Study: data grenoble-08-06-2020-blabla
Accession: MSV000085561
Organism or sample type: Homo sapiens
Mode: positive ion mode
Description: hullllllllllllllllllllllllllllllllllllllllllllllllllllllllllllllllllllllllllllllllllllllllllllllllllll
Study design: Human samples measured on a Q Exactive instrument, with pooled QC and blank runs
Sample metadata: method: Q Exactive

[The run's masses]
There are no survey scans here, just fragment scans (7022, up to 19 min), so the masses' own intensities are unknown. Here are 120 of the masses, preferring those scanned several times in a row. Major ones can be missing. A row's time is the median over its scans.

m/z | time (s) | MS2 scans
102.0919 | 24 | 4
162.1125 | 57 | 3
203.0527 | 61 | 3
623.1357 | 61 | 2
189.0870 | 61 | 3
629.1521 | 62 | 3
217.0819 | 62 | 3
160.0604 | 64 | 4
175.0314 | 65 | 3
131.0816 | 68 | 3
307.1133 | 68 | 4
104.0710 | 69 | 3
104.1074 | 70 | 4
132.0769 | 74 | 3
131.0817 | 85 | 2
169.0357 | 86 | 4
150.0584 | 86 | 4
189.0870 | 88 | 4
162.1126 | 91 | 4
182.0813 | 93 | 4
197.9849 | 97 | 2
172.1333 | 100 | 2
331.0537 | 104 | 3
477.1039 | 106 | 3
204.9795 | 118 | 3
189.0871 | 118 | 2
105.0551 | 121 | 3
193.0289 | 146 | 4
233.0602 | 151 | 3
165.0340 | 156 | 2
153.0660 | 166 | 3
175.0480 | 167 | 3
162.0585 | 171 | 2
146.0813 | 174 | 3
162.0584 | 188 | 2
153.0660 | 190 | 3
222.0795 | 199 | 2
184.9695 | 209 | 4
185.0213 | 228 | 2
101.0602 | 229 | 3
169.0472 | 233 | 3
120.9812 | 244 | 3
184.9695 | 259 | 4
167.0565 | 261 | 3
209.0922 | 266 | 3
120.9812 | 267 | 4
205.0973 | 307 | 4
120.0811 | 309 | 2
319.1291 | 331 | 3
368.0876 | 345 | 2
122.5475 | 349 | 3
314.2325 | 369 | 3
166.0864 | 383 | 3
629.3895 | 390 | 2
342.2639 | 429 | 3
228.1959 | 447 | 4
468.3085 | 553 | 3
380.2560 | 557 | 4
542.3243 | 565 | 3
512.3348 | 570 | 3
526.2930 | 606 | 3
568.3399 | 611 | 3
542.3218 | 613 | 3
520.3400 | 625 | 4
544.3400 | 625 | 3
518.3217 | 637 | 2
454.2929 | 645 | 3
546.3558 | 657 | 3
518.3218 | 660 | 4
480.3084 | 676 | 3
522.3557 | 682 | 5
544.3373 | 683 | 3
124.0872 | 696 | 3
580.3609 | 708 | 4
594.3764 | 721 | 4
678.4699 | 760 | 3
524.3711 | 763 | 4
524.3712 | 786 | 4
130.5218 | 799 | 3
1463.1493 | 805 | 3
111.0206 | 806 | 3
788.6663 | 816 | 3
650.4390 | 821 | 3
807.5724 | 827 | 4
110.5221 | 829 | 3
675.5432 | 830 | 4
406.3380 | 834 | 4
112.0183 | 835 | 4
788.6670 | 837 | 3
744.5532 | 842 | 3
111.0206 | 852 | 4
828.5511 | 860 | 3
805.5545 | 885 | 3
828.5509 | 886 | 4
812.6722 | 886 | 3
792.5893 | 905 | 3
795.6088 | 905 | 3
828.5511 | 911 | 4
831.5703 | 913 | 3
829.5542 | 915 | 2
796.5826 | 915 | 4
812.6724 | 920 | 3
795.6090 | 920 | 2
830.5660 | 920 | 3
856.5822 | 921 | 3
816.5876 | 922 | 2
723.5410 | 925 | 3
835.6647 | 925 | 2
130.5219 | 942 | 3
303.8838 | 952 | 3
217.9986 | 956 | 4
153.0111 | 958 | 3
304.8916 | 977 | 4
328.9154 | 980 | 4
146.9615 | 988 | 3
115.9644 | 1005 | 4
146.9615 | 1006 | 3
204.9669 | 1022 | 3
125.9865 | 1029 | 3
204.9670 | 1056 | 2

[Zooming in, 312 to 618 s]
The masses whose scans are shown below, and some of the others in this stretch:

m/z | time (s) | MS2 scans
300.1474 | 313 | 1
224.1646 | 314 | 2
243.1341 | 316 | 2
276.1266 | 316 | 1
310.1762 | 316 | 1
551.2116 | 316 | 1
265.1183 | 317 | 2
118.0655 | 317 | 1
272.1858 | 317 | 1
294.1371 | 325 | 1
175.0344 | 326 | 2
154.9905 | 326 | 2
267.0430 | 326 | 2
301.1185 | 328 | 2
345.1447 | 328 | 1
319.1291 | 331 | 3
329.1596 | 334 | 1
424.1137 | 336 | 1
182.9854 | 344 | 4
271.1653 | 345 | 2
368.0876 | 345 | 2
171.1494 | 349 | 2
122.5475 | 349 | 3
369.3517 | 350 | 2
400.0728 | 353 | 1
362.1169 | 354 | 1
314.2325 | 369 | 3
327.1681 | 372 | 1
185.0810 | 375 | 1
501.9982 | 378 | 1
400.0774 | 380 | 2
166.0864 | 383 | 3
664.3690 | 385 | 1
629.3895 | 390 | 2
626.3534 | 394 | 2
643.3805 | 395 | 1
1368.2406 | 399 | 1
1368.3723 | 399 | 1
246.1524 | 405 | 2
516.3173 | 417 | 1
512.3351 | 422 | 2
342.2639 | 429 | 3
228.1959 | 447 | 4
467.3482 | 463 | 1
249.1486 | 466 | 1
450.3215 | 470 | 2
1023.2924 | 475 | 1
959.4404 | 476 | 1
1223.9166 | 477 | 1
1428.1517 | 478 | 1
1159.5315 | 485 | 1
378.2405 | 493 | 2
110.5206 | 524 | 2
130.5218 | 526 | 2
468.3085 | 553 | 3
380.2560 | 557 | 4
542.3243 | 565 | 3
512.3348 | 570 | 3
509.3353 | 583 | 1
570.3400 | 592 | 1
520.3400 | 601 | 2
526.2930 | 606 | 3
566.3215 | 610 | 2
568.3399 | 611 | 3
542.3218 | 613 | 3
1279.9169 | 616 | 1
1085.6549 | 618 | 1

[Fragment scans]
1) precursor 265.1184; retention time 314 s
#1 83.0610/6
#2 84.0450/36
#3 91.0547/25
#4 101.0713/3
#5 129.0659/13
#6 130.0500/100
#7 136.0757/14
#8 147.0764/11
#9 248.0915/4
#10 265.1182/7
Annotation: Neutral formula C13H16N2O4 ([M+H]+); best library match Phenylacetylglutamine, SMILES NC(=O)CCC(NC(=O)Cc1ccccc1)C(=O)O.
Peak formulas, by exact mass: 265.1182 precursor; 147.0764 C5H11N2O3+ (*NC(CCC(N)=O)C(=O)O); 136.0757 C8H10NO+ (*NC(=O)Cc1ccccc1); 130.0500 C5H8NO3+ (*C(CCC(N)=O)C(=O)O); 129.0659 C5H9N2O2+ (C8H8O2 lost); 101.0713 C4H9N2O+ (C9H8O3 lost); 91.0547 C7H7+ benzyl/tropylium; 84.0450 C4H6NO+ (C9H11NO3 lost); 83.0610 C4H7N2+ (C9H10O4 lost)

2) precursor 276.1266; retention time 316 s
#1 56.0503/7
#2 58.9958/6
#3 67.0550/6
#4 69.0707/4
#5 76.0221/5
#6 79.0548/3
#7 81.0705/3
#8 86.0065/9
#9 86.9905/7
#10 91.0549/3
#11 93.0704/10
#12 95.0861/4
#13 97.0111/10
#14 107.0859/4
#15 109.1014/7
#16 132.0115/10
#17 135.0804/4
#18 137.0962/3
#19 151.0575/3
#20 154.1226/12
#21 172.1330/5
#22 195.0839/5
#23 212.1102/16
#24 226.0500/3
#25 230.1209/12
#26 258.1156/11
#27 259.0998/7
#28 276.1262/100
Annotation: Tentatively 2-(7-carboxyheptyl)-1,3-thiazolidine-4-carboxylic acid, O=C(O)CCCCCCCC1NC(C(=O)O)CS1 (C12H21NO4S, [M+H]+). Confidence 0.68. Likely class: Carboxylic acids and derivatives.
Chance of each structure for C12H21NO4S [M+H]+: 2-(7-carboxyheptyl)-1,3-thiazolidine-4-carboxylic acid, O=C(O)CCCCCCCC1NC(C(=O)O)CS1 (0.68); none of these (0.32)
Peak formulas, by exact mass: 276.1262 precursor; 230.1209 C11H20NO2S+ (CH2O2 lost); 212.1102 C11H18NOS+ (CH2O2 + H2O lost); 195.0839 C11H15OS+; 172.1330 C9H18NO2+ (C3H4O2S lost); 154.1226 C9H16NO+ (C3H6O3S lost); 151.0575 C9H11S+; 137.0962 C9H13O+ (C3H9NO3S lost); 135.0804 C9H11O+; 132.0115 C4H6NO2S+ (C8H16O2 lost); 109.1014 C8H13+ (C4H9NO4S lost); 107.0859 C8H11+ (C4H11NO4S lost); 97.0111 C5H5S+ (C7H17NO4 lost); 95.0861 C7H11+ (C5H11NO4S lost); 93.0704 C7H9+ (C5H13NO4S lost); 91.0549 C7H7+; 86.9905 C3H3OS+ (C9H19NO3 lost); 86.0065 C3H4NS+ (C9H18O4 lost); 81.0705 C6H9+ (C6H13NO4S lost); 79.0548 C6H7+ (C6H15NO4S lost); 76.0221 C2H6NS+; 69.0707 C5H9+; 67.0550 C5H7+; 58.9958 C2H3S+; 56.0503 C3H6N+

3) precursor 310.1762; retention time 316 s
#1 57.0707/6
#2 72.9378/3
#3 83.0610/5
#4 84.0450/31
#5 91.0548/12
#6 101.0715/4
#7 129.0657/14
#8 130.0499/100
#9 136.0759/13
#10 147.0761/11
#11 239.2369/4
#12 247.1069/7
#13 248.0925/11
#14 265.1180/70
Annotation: Likely formula C15H20N2O4 ([M+NH4]+, ion C15H24N3O4+). Confidence 0.80. Likely class: Carboxylic acids and derivatives.
Chance of each structure for C15H20N2O4 [M+NH4]+: Phenyl-butyryl-glutamine, NC(=O)CCC(NC(=O)CCCc1ccccc1)C(=O)O (0.14); none of these (0.86)
Peak formulas, by exact mass: 147.0761 C5H11N2O3+ (C10H13NO lost); 136.0759 C8H10NO+ (C7H14N2O3 lost); 130.0499 C5H8NO3+ (C10H16N2O lost); 129.0657 C5H9N2O2+ (C10H15NO2 lost); 91.0548 C7H7+; 84.0450 C4H6NO+; 83.0610 C4H7N2+; 57.0707 C4H9+

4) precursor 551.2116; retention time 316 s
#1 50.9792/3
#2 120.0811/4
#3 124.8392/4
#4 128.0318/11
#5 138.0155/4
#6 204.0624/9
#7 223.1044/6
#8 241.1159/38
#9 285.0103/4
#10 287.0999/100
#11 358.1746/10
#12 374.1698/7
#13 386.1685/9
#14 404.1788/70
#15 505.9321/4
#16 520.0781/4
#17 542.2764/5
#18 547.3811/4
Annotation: Elutes with scan 1, and together they fit one molecule, C13H16N2O4, as [M+H]+ there and [2M+Na]+ here. Likely Phenylacetylglutamine, NC(=O)CCC(NC(=O)Cc1ccccc1)C(=O)O (C13H16N2O4, [2M+Na]+). Confidence 0.89. Likely class: Carboxylic acids and derivatives. This ion alone may not settle the call.
Peak formulas, by exact mass: 374.1698 C17H25N3NaO5+ (C9H7NO3 lost); 358.1746 C17H25N3NaO4+ (C9H7NO4 lost); 287.0999 C10H15N4O6+; 223.1044 C6H15N4O5+; 204.0624 C6H10N3O5+; 128.0318 C3H7NNaO3+; 120.0811 C8H10N+

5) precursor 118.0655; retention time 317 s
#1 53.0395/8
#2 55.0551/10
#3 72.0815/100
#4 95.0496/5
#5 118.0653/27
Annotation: Best ion formula, uncertain: C8H8N+. A better scan would help confirm this. Some main peaks are unassigned, so the spectrum may be mixed.

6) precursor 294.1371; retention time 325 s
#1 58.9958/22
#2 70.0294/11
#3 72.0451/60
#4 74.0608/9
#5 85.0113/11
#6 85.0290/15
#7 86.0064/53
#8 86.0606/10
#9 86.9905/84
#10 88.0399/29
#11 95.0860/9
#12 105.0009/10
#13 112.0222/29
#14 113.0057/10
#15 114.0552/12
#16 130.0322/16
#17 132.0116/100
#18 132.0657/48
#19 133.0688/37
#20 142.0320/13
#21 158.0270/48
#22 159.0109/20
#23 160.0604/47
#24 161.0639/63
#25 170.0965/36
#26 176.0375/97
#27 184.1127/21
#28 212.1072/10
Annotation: By mass alone: 170.0965 C12H12N+, 132.0657 C5H10NO3+, 114.0552 C5H8NO2+, 95.0860 C7H11+, 88.0399 C3H6NO2+, 86.0606 C4H8NO+, 85.0290 C4H5O2+, 74.0608 C3H8NO+, 72.0451 C3H6NO+, 70.0294 C3H4NO+.

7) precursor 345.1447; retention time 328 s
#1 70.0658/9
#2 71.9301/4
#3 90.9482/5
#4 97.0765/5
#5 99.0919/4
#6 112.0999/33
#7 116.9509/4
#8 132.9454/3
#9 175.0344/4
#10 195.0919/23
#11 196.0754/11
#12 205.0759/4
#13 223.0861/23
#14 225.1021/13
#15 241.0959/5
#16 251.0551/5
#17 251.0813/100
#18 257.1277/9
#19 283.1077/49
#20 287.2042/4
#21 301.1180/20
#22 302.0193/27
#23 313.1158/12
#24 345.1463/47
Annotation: By mass alone: 97.0765 C5H9N2+, 70.0658 C4H8N+.

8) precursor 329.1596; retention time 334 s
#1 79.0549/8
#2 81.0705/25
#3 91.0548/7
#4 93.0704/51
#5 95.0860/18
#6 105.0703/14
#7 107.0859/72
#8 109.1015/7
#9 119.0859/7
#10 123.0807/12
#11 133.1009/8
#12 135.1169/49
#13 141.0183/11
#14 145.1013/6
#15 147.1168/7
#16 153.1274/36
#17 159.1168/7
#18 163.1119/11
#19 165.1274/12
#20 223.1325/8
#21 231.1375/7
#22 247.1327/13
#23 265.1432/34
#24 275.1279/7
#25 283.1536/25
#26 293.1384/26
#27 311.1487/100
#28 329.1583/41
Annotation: Composition C16H25O7+; not identified further. Confidence 0.98.
Peak formulas, by exact mass: 329.1583 precursor; 275.1279 C16H19O4+ (3 H2O lost); 165.1274 C11H17O+ (C5H8O6 lost); 163.1119 C11H15O+ (C5H10O6 lost); 159.1168 C12H15+ (C4H10O7 lost); 153.1274 C10H17O+ (C6H8O6 lost); 147.1168 C11H15+ (C5H10O7 lost); 145.1013 C11H13+ (C5H12O7 lost); 141.0183 C6H5O4+ (C10H20O3 lost); 135.1169 C10H15+ (C6H10O7 lost); 133.1009 C10H13+ (C6H12O7 lost); 123.0807 C8H11O+; 119.0859 C9H11+; 109.1015 C8H13+; 107.0859 C8H11+; 105.0703 C8H9+; 95.0860 C7H11+; 93.0704 C7H9+; 91.0548 C7H7+; 81.0705 C6H9+; 79.0549 C6H7+

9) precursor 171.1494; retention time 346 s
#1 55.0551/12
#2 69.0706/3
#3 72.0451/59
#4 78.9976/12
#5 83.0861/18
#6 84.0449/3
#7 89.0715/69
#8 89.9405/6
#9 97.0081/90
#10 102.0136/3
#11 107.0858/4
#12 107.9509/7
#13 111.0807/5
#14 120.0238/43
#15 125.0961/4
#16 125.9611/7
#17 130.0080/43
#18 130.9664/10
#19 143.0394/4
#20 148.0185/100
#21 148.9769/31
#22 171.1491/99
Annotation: Likely formula C9H18N2O ([M+H]+, ion C9H19N2O+). Some main peaks are unassigned, so the spectrum may be mixed.

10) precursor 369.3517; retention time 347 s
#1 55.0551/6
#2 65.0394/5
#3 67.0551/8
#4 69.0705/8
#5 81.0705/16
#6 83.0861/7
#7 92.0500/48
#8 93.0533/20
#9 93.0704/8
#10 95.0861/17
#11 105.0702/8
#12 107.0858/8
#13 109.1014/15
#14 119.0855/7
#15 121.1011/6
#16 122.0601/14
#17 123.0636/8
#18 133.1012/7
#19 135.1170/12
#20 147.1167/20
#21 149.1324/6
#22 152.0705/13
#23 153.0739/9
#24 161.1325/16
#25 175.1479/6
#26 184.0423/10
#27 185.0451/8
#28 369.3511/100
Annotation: Composition C27H45+; not identified further. Confidence 0.98. Likely class: Steroids and steroid derivatives. A better scan would help confirm this.
Chance of each structure: Cholestan-3-One, CC(C)CCCC(C)C1CCC2C3CCC4CC(=O)CCC4(C)C3CCC12C as [M+H-H2O]+ (0.16); 5-beta-cholestan-3-beta,6-beta-diol, CC(C)CCCC(C)C1CCC2C3CC(O)C4CC(O)CCC4(C)C3CCC12C as [M+H-2H2O]+ (0.06); 5beta-cholestane-3alpha,7alpha-diol, CC(C)CCCC(C)C1CCC2C3C(O)CC4CC(O)CCC4(C)C3CCC12C as [M+H-2H2O]+ (0.06); 5alpha-Hydroxycholesterol, CC(C)CCCC(C)C1CCC2C3CCC4(O)CC(O)CCC4(C)C3CCC12C as [M+H-2H2O]+ (0.05); CC(C)CCCC(C)C1CCC2C3CCC4CC(O)CC(O)C4(C)C3CCC12C as [M+H-2H2O]+ (0.05); none of these (0.62)
Peak formulas, by exact mass: 369.3511 precursor; 175.1479 C13H19+ (C14H26 lost); 161.1325 C12H17+; 149.1324 C11H17+; 147.1167 C11H15+; 135.1170 C10H15+; 133.1012 C10H13+; 121.1011 C9H13+; 119.0855 C9H11+; 109.1014 C8H13+; 107.0858 C8H11+; 105.0702 C8H9+; 95.0861 C7H11+; 93.0704 C7H9+; 83.0861 C6H11+; 81.0705 C6H9+; 69.0705 C5H9+; 67.0551 C5H7+; 65.0394 C5H5+; 55.0551 C4H7+

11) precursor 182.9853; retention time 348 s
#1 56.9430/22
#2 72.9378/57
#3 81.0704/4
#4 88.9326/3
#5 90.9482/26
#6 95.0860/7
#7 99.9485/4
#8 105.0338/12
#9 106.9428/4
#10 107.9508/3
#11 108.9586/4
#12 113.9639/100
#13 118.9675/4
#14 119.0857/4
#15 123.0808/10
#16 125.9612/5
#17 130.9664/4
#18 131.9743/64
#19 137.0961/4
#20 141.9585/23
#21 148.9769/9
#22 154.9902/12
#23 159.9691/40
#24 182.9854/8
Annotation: Likely inorganic or metal-containing ion. A better scan would help confirm this. Confidence 0.78.

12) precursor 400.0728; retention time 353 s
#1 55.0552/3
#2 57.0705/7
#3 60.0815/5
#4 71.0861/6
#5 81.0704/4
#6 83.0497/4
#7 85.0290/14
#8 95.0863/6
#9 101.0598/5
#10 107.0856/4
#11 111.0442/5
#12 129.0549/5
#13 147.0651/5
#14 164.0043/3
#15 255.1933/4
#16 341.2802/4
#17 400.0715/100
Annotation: By mass alone: 129.0549 C6H9O3+, 111.0442 C6H7O2+, 107.0856 C8H11+, 101.0598 C5H9O2+, 95.0863 C7H11+, 85.0290 C4H5O2+, 83.0497 C5H7O+, 81.0704 C6H9+, 71.0861 C5H11+, 60.0815 C3H10N+, 57.0705 C4H9+. Tentative formulas, best first: C20H15N3NaO3S+, score 0.10.

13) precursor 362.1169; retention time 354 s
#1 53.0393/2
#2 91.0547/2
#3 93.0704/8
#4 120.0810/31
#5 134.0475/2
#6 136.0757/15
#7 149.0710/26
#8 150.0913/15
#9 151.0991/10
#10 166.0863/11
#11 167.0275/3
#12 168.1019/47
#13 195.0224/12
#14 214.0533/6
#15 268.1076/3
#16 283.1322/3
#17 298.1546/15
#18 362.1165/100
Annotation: C17H19N3O4S, seen as [M+H]+; assigned to Omeprazole sulfone, COc1ccc2nc(S(=O)(=O)Cc3ncc(C)c(OC)c3C)[nH]c2c1. Confidence 0.93. Likely class: Benzimidazoles.
Chance of each structure for C17H19N3O4S [M+H]+: Omeprazole sulfone, COc1ccc2nc(S(=O)(=O)Cc3ncc(C)c(OC)c3C)[nH]c2c1 (0.93); none of these (0.07)
Peak formulas, by exact mass: 362.1165 precursor; 195.0224 C8H7N2O2S+ (C9H13NO2 lost); 168.1019 C9H14NO2+ (C8H6N2O2S lost); 167.0275 C7H7N2OS+ (C10H13NO3 lost); 166.0863 C9H12NO2+ (C8H8N2O2S lost); 151.0991 C9H13NO+•; 150.0913 C9H12NO+ (*Cc1ncc(C)c(OC)c1C); 149.0710 C8H9N2O+ (*c1nc2ccc(OC)cc2[nH]1); 136.0757 C8H10NO+ (*c1ncc(C)c(OC)c1C); 120.0810 C8H10N+; 93.0704 C7H9+

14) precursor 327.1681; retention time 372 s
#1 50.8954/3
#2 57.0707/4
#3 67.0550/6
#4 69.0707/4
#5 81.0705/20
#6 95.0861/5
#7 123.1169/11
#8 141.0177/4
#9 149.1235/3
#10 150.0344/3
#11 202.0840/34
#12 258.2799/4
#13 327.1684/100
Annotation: By mass alone: 123.1169 C9H15+, 95.0861 C7H11+, 81.0705 C6H9+, 69.0707 C5H9+, 67.0550 C5H7+.

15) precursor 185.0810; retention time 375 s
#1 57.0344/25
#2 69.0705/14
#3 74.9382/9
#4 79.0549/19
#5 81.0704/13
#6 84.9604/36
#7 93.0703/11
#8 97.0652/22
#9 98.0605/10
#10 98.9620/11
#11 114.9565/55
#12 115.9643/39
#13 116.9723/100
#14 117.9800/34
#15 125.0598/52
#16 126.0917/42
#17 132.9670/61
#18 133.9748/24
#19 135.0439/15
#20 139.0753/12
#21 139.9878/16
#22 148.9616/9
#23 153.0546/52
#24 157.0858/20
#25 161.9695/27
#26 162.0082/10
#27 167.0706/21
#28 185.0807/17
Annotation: Best ion formula, uncertain: C9H13O4+. Some main peaks are unassigned, so the spectrum may be mixed.

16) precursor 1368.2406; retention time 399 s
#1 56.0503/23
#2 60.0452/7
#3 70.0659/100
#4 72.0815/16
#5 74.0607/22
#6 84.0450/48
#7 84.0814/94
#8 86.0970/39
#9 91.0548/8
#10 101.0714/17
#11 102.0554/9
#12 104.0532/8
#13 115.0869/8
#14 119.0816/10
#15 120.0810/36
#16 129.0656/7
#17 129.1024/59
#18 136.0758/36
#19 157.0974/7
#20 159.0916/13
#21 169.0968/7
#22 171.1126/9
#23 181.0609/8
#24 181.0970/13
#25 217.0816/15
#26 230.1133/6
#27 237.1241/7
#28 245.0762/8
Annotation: By mass alone: 157.0974 C7H13N2O2+, 136.0758 C8H10NO+, 129.1024 C6H13N2O+, 120.0810 C8H10N+, 119.0816 C4H11N2O2+, 115.0869 C5H11N2O+, 102.0554 C4H8NO2+, 101.0714 C4H9N2O+, 91.0548 C7H7+, 86.0970 C5H12N+, 84.0814 C5H10N+, 84.0450 C4H6NO+, 74.0607 C3H8NO+, 72.0815 C4H10N+, 70.0659 C4H8N+.

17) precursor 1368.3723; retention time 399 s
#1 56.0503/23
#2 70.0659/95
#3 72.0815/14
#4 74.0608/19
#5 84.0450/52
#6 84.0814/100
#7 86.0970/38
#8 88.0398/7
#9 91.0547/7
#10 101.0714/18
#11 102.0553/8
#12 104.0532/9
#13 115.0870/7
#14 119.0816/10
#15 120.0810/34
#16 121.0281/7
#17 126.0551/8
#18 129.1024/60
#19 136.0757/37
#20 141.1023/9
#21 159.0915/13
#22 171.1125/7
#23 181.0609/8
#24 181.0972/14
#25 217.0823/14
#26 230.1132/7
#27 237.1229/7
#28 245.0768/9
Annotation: By mass alone: 141.1023 C7H13N2O+, 136.0757 C8H10NO+, 129.1024 C6H13N2O+, 126.0551 C6H8NO2+, 120.0810 C8H10N+, 119.0816 C4H11N2O2+, 115.0870 C5H11N2O+, 102.0553 C4H8NO2+, 101.0714 C4H9N2O+, 91.0547 C7H7+, 88.0398 C3H6NO2+, 86.0970 C5H12N+, 84.0814 C5H10N+, 84.0450 C4H6NO+, 74.0608 C3H8NO+, 72.0815 C4H10N+, 70.0659 C4H8N+.

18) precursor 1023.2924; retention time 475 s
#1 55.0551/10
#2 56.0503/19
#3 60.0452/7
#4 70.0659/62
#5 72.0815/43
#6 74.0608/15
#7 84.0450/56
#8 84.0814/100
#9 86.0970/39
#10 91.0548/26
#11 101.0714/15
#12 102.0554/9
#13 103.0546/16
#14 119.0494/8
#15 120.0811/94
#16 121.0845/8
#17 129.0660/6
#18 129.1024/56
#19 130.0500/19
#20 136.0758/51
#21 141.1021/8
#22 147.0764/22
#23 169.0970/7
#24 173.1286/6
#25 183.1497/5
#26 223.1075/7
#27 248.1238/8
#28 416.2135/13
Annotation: By mass alone: 147.0764 C5H11N2O3+, 136.0758 C8H10NO+, 130.0500 C5H8NO3+, 129.1024 C6H13N2O+, 129.0660 C5H9N2O2+, 120.0811 C8H10N+, 103.0546 C8H7+, 102.0554 C4H8NO2+, 101.0714 C4H9N2O+, 91.0548 C7H7+, 86.0970 C5H12N+, 84.0814 C5H10N+, 84.0450 C4H6NO+, 74.0608 C3H8NO+, 72.0815 C4H10N+, 70.0659 C4H8N+.

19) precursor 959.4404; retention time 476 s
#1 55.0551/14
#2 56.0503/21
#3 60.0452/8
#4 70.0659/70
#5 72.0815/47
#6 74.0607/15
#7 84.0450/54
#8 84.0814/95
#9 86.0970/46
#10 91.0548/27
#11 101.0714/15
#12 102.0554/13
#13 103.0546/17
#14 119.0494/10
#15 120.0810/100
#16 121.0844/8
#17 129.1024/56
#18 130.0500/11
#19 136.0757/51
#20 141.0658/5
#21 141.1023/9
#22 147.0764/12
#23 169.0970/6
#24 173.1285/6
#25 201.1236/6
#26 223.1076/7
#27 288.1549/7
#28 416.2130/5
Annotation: By mass alone: 141.1023 C7H13N2O+, 136.0757 C8H10NO+, 130.0500 C5H8NO3+, 129.1024 C6H13N2O+, 120.0810 C8H10N+, 103.0546 C8H7+, 102.0554 C4H8NO2+, 101.0714 C4H9N2O+, 91.0548 C7H7+, 86.0970 C5H12N+, 84.0814 C5H10N+, 84.0450 C4H6NO+, 74.0607 C3H8NO+, 72.0815 C4H10N+, 70.0659 C4H8N+.

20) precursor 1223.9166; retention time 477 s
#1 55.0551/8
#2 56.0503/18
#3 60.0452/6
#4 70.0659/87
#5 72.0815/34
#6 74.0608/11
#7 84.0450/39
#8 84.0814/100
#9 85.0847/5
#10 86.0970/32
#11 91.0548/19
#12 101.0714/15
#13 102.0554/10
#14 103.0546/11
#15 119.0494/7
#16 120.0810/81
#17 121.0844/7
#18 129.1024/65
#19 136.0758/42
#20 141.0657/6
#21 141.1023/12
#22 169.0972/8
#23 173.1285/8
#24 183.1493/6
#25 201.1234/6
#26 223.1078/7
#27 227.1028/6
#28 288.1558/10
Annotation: By mass alone: 141.1023 C7H13N2O+, 136.0758 C8H10NO+, 129.1024 C6H13N2O+, 120.0810 C8H10N+, 103.0546 C8H7+, 102.0554 C4H8NO2+, 101.0714 C4H9N2O+, 91.0548 C7H7+, 86.0970 C5H12N+, 84.0814 C5H10N+, 84.0450 C4H6NO+, 74.0608 C3H8NO+, 72.0815 C4H10N+, 70.0659 C4H8N+.

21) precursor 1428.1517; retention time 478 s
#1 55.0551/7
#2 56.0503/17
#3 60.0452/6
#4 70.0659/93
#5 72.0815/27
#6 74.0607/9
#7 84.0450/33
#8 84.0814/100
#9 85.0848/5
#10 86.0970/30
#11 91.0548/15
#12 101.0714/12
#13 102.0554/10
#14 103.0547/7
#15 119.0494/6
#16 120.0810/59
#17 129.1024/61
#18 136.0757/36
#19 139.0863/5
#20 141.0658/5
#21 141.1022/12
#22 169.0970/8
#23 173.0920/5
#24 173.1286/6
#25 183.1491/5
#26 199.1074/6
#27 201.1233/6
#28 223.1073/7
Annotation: By mass alone: 136.0757 C8H10NO+, 129.1024 C6H13N2O+, 120.0810 C8H10N+, 103.0547 C8H7+, 102.0554 C4H8NO2+, 101.0714 C4H9N2O+, 91.0548 C7H7+, 86.0970 C5H12N+, 84.0814 C5H10N+, 84.0450 C4H6NO+, 74.0607 C3H8NO+, 72.0815 C4H10N+, 70.0659 C4H8N+, 60.0452 C2H6NO+.

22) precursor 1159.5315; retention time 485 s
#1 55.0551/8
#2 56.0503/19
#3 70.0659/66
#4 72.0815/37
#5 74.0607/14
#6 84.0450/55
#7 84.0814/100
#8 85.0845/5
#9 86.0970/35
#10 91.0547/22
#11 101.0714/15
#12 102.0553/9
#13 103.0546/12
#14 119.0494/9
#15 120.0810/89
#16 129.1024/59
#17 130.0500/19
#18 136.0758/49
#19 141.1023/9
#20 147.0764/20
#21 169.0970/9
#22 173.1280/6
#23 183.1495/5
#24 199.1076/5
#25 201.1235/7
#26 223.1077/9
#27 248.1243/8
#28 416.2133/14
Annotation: By mass alone: 141.1023 C7H13N2O+, 136.0758 C8H10NO+, 130.0500 C5H8NO3+, 129.1024 C6H13N2O+, 120.0810 C8H10N+, 103.0546 C8H7+, 102.0553 C4H8NO2+, 101.0714 C4H9N2O+, 91.0547 C7H7+, 86.0970 C5H12N+, 84.0814 C5H10N+, 84.0450 C4H6NO+, 74.0607 C3H8NO+, 72.0815 C4H10N+, 70.0659 C4H8N+.

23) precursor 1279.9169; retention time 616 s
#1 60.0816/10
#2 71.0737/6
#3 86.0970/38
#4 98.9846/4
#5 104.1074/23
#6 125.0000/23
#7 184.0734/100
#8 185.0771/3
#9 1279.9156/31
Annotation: By mass alone: 104.1074 C5H14NO+, 86.0970 C5H12N+.

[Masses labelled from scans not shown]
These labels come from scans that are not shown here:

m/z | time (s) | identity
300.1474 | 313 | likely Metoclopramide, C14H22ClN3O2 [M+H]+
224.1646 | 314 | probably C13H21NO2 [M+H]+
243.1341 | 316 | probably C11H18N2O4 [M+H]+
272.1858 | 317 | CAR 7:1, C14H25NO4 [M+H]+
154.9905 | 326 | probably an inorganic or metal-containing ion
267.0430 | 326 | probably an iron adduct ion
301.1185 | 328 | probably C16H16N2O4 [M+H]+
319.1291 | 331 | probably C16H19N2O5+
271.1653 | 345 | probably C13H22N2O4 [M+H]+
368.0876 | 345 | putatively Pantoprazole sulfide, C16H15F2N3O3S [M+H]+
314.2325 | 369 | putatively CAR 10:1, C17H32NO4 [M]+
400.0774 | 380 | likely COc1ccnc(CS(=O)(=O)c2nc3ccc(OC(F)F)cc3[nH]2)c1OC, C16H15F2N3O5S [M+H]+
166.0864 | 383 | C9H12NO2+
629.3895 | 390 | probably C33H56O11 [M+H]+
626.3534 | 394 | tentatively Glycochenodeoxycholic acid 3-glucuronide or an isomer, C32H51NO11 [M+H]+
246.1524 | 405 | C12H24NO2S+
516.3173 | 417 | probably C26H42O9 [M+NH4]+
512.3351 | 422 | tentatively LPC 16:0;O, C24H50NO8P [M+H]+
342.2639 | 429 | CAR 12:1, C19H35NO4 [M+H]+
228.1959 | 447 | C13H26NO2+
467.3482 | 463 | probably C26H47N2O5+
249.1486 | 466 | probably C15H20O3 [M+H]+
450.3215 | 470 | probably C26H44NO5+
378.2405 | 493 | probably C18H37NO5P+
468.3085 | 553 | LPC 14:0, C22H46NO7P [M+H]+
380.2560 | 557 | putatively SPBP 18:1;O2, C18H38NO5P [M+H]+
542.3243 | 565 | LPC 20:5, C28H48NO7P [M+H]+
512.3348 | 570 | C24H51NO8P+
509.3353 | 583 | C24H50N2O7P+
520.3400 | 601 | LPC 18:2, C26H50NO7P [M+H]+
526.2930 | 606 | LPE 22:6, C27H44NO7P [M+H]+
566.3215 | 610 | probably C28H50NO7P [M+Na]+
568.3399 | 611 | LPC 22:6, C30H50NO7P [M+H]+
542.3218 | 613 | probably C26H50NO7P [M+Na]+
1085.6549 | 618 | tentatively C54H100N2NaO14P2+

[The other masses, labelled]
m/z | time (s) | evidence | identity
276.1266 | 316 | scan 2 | tentatively 2-(7-carboxyheptyl)-1,3-thiazolidine-4-carboxylic acid, C12H21NO4S [M+H]+
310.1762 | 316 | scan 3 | probably C15H20N2O4 [M+NH4]+
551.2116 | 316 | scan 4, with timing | probably [2M+Na]+ of the molecule that gives 265.1183 (putatively Phenylacetylglutamine)
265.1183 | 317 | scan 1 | putatively Phenylacetylglutamine, C13H16N2O4 [M+H]+
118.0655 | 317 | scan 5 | tentatively C8H8N+ (the spectrum may be mixed)
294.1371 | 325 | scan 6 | unassigned
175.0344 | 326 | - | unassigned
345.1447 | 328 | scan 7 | unassigned
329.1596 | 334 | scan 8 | C16H25O7+
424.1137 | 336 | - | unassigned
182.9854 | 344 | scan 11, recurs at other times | probably an inorganic or metal-containing ion (perhaps background, or a peak's tail)
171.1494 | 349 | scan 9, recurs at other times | probably C9H18N2O [M+H]+ (the spectrum may be mixed) (perhaps background, or a peak's tail)
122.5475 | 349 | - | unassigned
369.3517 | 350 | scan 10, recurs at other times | probably C27H45+ (perhaps background, or a peak's tail)
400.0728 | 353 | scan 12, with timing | probably [M+K]+ of the molecule that gives 362.1169 (Omeprazole sulfone)
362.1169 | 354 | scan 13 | Omeprazole sulfone, C17H19N3O4S [M+H]+
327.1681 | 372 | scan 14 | unassigned
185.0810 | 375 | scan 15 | tentatively C9H13O4+ (the spectrum may be mixed)
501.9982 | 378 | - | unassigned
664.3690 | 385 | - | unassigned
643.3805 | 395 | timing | probably [M+NH4]+ of the molecule that gives 626.3534 (tentatively Glycochenodeoxycholic acid 3-glucuronide or an isomer)
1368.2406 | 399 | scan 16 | unassigned
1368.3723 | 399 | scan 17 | unassigned
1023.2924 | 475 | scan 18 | unassigned
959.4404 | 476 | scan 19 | unassigned
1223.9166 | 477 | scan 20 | unassigned
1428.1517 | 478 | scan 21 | unassigned
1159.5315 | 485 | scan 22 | unassigned
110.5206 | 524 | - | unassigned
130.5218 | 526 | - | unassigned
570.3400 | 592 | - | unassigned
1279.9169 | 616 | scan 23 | unassigned

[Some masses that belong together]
- At 317 s, 2 masses probably come from one molecule, putatively Phenylacetylglutamine (C13H16N2O4): 265.1183 [M+H]+ and 551.2116 [2M+Na]+.
- At 354 s, 2 masses probably come from one molecule, Omeprazole sulfone (C17H19N3O4S): 362.1169 [M+H]+ and 400.0728 [M+K]+.
- At 394 s, 2 masses probably come from one molecule, tentatively Glycochenodeoxycholic acid 3-glucuronide or an isomer (C32H51NO11): 626.3534 [M+H]+ and 643.3805 [M+NH4]+.